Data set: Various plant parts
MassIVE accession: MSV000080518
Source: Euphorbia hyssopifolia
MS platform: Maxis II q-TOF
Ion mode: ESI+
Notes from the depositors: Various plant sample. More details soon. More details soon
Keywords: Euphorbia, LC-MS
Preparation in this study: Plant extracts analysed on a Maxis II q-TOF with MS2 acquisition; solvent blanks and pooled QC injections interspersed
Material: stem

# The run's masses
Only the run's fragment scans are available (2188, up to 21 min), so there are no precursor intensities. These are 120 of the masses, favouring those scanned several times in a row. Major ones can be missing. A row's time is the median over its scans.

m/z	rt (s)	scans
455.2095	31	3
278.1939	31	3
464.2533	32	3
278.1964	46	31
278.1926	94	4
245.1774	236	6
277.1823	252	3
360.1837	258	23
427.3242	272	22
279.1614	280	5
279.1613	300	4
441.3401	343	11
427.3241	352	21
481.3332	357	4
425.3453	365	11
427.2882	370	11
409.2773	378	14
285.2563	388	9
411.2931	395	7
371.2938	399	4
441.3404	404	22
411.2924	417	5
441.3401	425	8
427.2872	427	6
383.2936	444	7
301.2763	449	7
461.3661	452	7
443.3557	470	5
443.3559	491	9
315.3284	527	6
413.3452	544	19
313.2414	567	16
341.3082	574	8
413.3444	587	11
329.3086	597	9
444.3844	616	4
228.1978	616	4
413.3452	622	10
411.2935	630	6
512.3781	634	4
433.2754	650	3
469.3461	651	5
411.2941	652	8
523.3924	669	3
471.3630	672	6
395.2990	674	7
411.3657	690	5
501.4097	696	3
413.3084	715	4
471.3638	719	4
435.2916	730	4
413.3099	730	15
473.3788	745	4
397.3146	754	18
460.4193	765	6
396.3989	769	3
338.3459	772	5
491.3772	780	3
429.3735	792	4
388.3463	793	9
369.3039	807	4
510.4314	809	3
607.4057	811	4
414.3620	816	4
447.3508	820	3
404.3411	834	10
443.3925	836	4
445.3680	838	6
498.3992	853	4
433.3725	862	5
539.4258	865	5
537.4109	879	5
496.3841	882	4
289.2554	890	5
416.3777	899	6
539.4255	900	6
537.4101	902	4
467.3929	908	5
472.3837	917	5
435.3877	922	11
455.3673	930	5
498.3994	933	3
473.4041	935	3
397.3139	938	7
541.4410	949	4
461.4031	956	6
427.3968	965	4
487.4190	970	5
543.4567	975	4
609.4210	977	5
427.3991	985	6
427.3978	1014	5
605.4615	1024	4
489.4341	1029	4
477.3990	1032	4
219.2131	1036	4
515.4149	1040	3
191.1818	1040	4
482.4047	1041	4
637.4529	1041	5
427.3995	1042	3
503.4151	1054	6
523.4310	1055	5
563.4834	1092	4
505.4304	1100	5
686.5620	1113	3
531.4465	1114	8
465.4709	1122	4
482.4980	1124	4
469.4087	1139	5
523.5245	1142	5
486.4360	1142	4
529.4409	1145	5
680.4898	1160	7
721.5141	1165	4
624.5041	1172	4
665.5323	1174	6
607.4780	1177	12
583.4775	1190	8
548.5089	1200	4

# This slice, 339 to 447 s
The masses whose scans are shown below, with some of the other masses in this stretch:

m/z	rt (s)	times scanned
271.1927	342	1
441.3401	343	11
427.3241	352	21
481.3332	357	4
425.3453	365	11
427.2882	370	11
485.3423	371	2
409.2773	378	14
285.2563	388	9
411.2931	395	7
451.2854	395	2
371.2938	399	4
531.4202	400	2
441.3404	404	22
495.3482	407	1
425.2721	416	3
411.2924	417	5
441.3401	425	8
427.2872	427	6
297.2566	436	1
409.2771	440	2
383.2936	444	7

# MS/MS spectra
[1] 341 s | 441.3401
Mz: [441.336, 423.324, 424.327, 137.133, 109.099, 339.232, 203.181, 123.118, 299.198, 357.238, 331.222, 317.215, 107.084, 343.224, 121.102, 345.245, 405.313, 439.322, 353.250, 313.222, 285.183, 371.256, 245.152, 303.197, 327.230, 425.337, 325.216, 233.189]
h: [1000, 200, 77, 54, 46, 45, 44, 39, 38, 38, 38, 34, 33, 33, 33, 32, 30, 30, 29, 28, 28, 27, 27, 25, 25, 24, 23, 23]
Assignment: Ion formula probably C29H45O3+. This scan alone may not settle the call. Estimated probability 0.90.
Peak assignments:
  441.336: C29H45O3+ precursor
  423.324: C29H43O2+
  405.313: C29H41O+
  371.256: C24H35O3+
  353.250: C24H33O2+
  345.245: C22H33O3+
  343.224: C22H31O3+
  339.232: C23H31O2+
  327.230: C22H31O2+
  325.216: C22H29O2+
  303.197: C19H27O3+
  299.198: C20H27O2+
  285.183: C19H25O2+
  245.152: C16H21O2+
  233.189: C16H25O+
  203.181: C15H23+
  137.133: C10H17+
  107.084: C8H11+

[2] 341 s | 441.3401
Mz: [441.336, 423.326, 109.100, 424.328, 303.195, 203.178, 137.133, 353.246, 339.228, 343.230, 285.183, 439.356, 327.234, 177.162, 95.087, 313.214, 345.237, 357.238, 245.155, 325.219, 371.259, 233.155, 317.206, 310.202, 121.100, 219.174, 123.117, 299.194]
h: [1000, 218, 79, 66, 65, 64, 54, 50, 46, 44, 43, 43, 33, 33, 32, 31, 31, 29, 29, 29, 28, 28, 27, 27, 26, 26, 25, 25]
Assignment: Likely formula C29H44O3 ([M+H]+, ion C29H45O3+). Estimated probability 0.83.
Peak assignments:
  441.336: C29H45O3+ precursor
  423.326: C29H43O2+
  371.259: C24H35O3+
  353.246: C24H33O2+
  343.230: C22H31O3+
  327.234: C22H31O2+
  325.219: C22H29O2+
  313.214: C21H29O2+
  303.195: C19H27O3+
  285.183: C19H25O2+
  245.155: C16H21O2+
  233.155: C15H21O2+
  219.174: C15H23O+
  203.178: C15H23+
  137.133: C10H17+
  109.100: C8H13+
  95.087: C7H11+

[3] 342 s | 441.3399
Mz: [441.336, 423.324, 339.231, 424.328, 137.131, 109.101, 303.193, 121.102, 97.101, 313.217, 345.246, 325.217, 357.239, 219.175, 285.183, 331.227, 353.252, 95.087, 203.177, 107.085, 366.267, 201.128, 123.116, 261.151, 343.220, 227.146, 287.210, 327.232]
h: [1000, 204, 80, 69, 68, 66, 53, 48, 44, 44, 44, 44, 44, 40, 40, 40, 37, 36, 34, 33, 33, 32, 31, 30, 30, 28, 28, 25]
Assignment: The ion is C29H45O3+. This scan alone may not settle the call. Estimated probability 0.94.
Peak assignments:
  423.324: C29H43O2+
  357.239: C23H33O3+
  353.252: C24H33O2+
  345.246: C22H33O3+
  339.231: C23H31O2+
  331.227: C21H31O3+
  327.232: C22H31O2+
  325.217: C22H29O2+
  313.217: C21H29O2+
  303.193: C19H27O3+
  285.183: C19H25O2+
  261.151: C16H21O3+
  227.146: C16H19O+
  219.175: C15H23O+
  203.177: C15H23+
  201.128: C14H17O+
  137.131: C10H17+
  109.101: C8H13+
  107.085: C8H11+
  97.101: C7H13+
  95.087: C7H11+

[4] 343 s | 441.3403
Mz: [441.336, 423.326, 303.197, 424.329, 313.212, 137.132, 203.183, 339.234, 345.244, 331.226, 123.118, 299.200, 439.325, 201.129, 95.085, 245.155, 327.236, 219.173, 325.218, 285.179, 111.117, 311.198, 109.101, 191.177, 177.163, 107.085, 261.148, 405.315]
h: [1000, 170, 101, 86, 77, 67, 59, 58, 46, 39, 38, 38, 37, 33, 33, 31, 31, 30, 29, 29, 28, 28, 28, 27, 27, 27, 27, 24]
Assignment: The ion is C29H45O3+. This scan alone may not settle the call. Estimated probability 0.94.
Peak assignments:
  441.336: C29H45O3+ precursor
  423.326: C29H43O2+
  405.315: C29H41O+
  345.244: C22H33O3+
  339.234: C23H31O2+
  331.226: C21H31O3+
  325.218: C22H29O2+
  311.198: C21H27O2+
  303.197: C19H27O3+
  299.200: C20H27O2+
  261.148: C16H21O3+
  245.155: C16H21O2+
  219.173: C15H23O+
  201.129: C14H17O+
  191.177: C14H23+
  177.163: C13H21+
  137.132: C10H17+
  111.117: C8H15+
  109.101: C8H13+
  107.085: C8H11+
  95.085: C7H11+

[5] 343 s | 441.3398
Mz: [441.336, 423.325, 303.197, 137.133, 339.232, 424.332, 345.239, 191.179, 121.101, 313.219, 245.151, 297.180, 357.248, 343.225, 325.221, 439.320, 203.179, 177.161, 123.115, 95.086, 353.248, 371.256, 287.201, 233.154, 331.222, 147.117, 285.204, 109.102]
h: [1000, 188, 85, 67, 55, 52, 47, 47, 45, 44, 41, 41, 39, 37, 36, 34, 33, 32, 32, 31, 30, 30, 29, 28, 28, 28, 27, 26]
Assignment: Likely formula C29H44O3 ([M+H]+, ion C29H45O3+). Estimated probability 0.82.
Peak assignments:
  441.336: C29H45O3+ precursor
  423.325: C29H43O2+
  371.256: C24H35O3+
  353.248: C24H33O2+
  345.239: C22H33O3+
  343.225: C22H31O3+
  339.232: C23H31O2+
  313.219: C21H29O2+
  303.197: C19H27O3+
  287.201: C19H27O2+
  245.151: C16H21O2+
  233.154: C15H21O2+
  203.179: C15H23+
  191.179: C14H23+
  137.133: C10H17+
  109.102: C8H13+
  95.086: C7H11+

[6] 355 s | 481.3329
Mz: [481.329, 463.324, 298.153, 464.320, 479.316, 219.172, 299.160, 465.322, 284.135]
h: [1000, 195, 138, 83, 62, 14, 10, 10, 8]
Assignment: Likely formula C29H46O4 ([M+Na]+, ion C29H46NaO4+). This ion alone may not settle the call. Estimated probability 0.77.
Peak assignments:
  481.329: C29H46NaO4+ precursor
  463.324: C29H44NaO3+
  299.160: C17H24NaO3+

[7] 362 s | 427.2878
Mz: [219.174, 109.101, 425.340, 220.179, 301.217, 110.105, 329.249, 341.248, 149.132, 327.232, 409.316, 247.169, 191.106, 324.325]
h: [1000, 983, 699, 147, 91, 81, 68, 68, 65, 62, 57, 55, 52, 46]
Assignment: Ion formula probably C27H39O4+. Estimated probability 0.57.
Peak assignments:
  341.248: C23H33O2+
  329.249: C22H33O2+
  327.232: C22H31O2+
  301.217: C20H29O2+
  247.169: C16H23O2+
  219.174: C15H23O+
  191.106: C12H15O2+
  109.101: C8H13+

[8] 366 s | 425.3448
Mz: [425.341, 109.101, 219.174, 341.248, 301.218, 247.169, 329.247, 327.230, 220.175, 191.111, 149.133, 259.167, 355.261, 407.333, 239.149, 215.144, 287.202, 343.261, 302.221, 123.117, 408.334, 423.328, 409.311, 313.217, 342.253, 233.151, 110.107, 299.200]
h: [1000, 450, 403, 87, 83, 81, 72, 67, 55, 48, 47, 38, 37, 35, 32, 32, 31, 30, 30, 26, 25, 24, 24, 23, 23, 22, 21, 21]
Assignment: Tentatively Antioxidant 702, CC(C)(C)c1cc(Cc2cc(C(C)(C)C)c(O)c(C(C)(C)C)c2)cc(C(C)(C)C)c1O or a related isomer (C29H44O2, [M+H]+). Estimated probability 0.68.
Ranked candidates for C29H44O2 [M+H]+:
  Antioxidant 702, CC(C)(C)c1cc(Cc2cc(C(C)(C)C)c(O)c(C(C)(C)C)c2)cc(C(C)(C)C)c1O (0.36)
  CC(C)(C)c1cc(Cc2cc(C(C)(C)C)cc(C(C)(C)C)c2O)c(O)c(C(C)(C)C)c1 (0.03)
  none of these (0.61)
Peak assignments:
  425.341: C29H45O2+ precursor
  409.311: C28H41O2+
  407.333: C29H43O+
  355.261: C24H35O2+
  343.261: C23H35O2+
  341.248: C23H33O2+
  329.247: C22H33O2+
  327.230: C22H31O2+
  313.217: C21H29O2+
  301.218: C20H29O2+
  299.200: C20H27O2+
  287.202: C19H27O2+
  259.167: C17H23O2+
  247.169: C16H23O2+
  233.151: C15H21O2+
  219.174: C15H23O+
  215.144: C15H19O+
  109.101: C8H13+

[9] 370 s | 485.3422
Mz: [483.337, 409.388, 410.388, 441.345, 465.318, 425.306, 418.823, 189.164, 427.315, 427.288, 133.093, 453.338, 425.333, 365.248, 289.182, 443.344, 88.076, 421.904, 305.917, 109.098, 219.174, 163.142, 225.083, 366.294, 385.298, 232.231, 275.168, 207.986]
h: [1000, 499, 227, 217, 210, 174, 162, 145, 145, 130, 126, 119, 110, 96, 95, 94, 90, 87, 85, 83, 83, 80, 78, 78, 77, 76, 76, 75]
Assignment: By mass alone: 88.076 C4H10NO+. No confident formula. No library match.

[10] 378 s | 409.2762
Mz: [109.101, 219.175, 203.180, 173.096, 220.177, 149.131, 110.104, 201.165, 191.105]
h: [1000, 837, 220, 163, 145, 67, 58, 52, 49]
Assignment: Ion formula probably C27H37O3+. Estimated probability 0.70.
Peak assignments:
  219.175: C15H23O+
  203.180: C15H23+
  201.165: C15H21+
  191.105: C12H15O2+
  173.096: C12H13O+
  109.101: C8H13+

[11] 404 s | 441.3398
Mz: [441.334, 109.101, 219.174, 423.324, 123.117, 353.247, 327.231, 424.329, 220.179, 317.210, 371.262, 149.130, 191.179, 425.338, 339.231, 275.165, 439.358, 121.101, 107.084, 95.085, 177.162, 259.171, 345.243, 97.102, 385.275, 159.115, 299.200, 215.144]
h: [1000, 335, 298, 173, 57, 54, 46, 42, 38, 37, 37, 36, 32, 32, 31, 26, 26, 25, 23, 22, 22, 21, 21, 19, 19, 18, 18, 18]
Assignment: Likely formula C29H44O3 ([M+H]+, ion C29H45O3+). Estimated probability 0.86.
Peak assignments:
  441.334: C29H45O3+ precursor
  423.324: C29H43O2+
  385.275: C25H37O3+
  371.262: C24H35O3+
  353.247: C24H33O2+
  345.243: C22H33O3+
  339.231: C23H31O2+
  327.231: C22H31O2+
  317.210: C20H29O3+
  299.200: C20H27O2+
  275.165: C17H23O3+
  259.171: C17H23O2+
  219.174: C15H23O+
  215.144: C15H19O+
  191.179: C14H23+
  177.162: C13H21+
  109.101: C8H13+
  107.084: C8H11+
  97.102: C7H13+
  95.085: C7H11+

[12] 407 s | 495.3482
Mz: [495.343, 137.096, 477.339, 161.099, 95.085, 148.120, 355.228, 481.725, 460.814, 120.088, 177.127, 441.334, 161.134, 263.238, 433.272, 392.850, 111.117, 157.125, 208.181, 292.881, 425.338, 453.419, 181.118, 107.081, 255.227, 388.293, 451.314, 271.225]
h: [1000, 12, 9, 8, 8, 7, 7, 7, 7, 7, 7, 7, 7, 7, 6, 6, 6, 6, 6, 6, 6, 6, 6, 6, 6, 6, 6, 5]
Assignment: Ion formula probably C30H48NaO4+. This ion alone may not settle the call. Estimated probability 0.57.
Peak assignments:
  495.343: C30H48NaO4+ precursor
  477.339: C30H46NaO3+
  451.314: C28H44NaO3+
  271.225: C16H31O3+
  263.238: C18H31O+
  181.118: C9H18NaO2+
  177.127: C12H17O+
  161.134: C12H17+
  137.096: C9H13O+
  111.117: C8H15+

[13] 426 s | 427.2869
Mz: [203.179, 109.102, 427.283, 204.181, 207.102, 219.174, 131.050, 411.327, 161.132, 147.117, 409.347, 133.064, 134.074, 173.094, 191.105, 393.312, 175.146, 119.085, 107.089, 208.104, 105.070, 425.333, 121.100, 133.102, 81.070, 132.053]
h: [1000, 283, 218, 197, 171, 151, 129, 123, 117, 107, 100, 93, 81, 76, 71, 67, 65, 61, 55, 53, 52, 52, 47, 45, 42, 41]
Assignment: Ion formula probably C27H39O4+. Estimated probability 0.79.
Peak assignments:
  427.283: C27H39O4+ precursor
  219.174: C15H23O+
  207.102: C12H15O3+
  203.179: C15H23+
  191.105: C12H15O2+
  175.146: C13H19+
  173.094: C12H13O+
  161.132: C12H17+
  133.102: C10H13+
  133.064: C9H9O+
  131.050: C9H7O+
  119.085: C9H11+
  109.102: C8H13+
  105.070: C8H9+
  81.070: C6H9+

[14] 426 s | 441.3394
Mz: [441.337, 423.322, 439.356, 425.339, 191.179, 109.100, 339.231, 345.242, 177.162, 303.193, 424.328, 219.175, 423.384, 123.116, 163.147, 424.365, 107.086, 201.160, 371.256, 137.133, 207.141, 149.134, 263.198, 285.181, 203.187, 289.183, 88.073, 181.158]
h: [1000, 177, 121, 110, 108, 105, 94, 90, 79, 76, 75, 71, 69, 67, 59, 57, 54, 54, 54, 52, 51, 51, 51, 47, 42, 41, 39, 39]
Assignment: The ion is C29H45O3+. This scan alone may not settle the call. Estimated probability 0.96.
Peak assignments:
  441.337: C29H45O3+ precursor
  423.322: C29H43O2+
  371.256: C24H35O3+
  345.242: C22H33O3+
  339.231: C23H31O2+
  303.193: C19H27O3+
  289.183: C18H25O3+
  263.198: C17H27O2+
  219.175: C15H23O+
  191.179: C14H23+
  181.158: C12H21O+
  177.162: C13H21+
  163.147: C12H19+
  137.133: C10H17+
  109.100: C8H13+
  107.086: C8H11+

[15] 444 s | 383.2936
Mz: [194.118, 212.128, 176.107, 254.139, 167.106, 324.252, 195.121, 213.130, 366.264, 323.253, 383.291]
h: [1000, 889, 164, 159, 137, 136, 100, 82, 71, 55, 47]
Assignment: Ion formula probably C21H39N2O4+. Estimated probability 0.78.
Peak assignments:
  383.291: C21H39N2O4+ precursor
  366.264: C21H36NO4+
  324.252: C19H34NO3+
  254.139: C13H20NO4+
  212.128: C11H18NO3+
  194.118: C11H16NO2+
  176.107: C11H14NO+
  167.106: C10H15O2+

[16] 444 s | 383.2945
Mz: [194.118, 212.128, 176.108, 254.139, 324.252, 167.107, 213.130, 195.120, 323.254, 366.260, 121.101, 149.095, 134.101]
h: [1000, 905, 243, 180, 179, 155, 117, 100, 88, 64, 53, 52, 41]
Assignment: Ion formula probably C21H39N2O4+. Estimated probability 0.78.
Peak assignments:
  366.260: C21H36NO4+
  324.252: C19H34NO3+
  323.254: C20H35O3+
  254.139: C13H20NO4+
  212.128: C11H18NO3+
  194.118: C11H16NO2+
  176.108: C11H14NO+
  167.107: C10H15O2+
  149.095: C10H13O+

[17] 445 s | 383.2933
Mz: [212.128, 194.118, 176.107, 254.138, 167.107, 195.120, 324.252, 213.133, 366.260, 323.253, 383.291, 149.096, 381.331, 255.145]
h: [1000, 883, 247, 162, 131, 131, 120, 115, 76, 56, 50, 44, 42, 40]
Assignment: Ion formula probably C21H39N2O4+. Estimated probability 0.78.
Peak assignments:
  383.291: C21H39N2O4+ precursor
  366.260: C21H36NO4+
  324.252: C19H34NO3+
  254.138: C13H20NO4+
  212.128: C11H18NO3+
  194.118: C11H16NO2+
  176.107: C11H14NO+
  167.107: C10H15O2+
  149.096: C10H13O+

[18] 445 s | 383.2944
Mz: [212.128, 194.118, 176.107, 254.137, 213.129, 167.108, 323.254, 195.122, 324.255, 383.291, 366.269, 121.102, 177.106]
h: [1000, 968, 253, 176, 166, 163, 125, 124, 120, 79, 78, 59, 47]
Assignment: Ion formula probably C21H39N2O4+. Estimated probability 0.78.
Peak assignments:
  383.291: C21H39N2O4+ precursor
  324.255: C19H34NO3+
  254.137: C13H20NO4+
  212.128: C11H18NO3+
  194.118: C11H16NO2+
  176.107: C11H14NO+
  167.108: C10H15O2+

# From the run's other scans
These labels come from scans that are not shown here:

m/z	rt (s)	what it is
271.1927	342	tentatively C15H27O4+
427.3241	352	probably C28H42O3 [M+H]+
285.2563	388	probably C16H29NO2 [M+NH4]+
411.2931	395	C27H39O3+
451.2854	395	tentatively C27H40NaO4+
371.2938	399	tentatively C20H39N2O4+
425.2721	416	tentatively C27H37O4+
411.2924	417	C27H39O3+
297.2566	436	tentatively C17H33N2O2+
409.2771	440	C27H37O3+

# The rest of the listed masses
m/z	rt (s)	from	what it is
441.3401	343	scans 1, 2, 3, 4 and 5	probably C29H44O3 [M+H]+
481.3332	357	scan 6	probably C29H46O4 [M+Na]+
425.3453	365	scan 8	tentatively Antioxidant 702 or an isomer, C29H44O2 [M+H]+, usually a lab contaminant
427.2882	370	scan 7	tentatively C27H39O4+
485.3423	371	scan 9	unknown
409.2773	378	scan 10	tentatively C27H37O3+
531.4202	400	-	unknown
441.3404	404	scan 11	probably C29H44O3 [M+H]+
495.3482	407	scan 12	tentatively C30H48NaO4+
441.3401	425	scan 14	probably C29H45O3+
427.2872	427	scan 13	tentatively C27H39O4+
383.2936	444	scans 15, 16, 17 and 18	tentatively C21H39N2O4+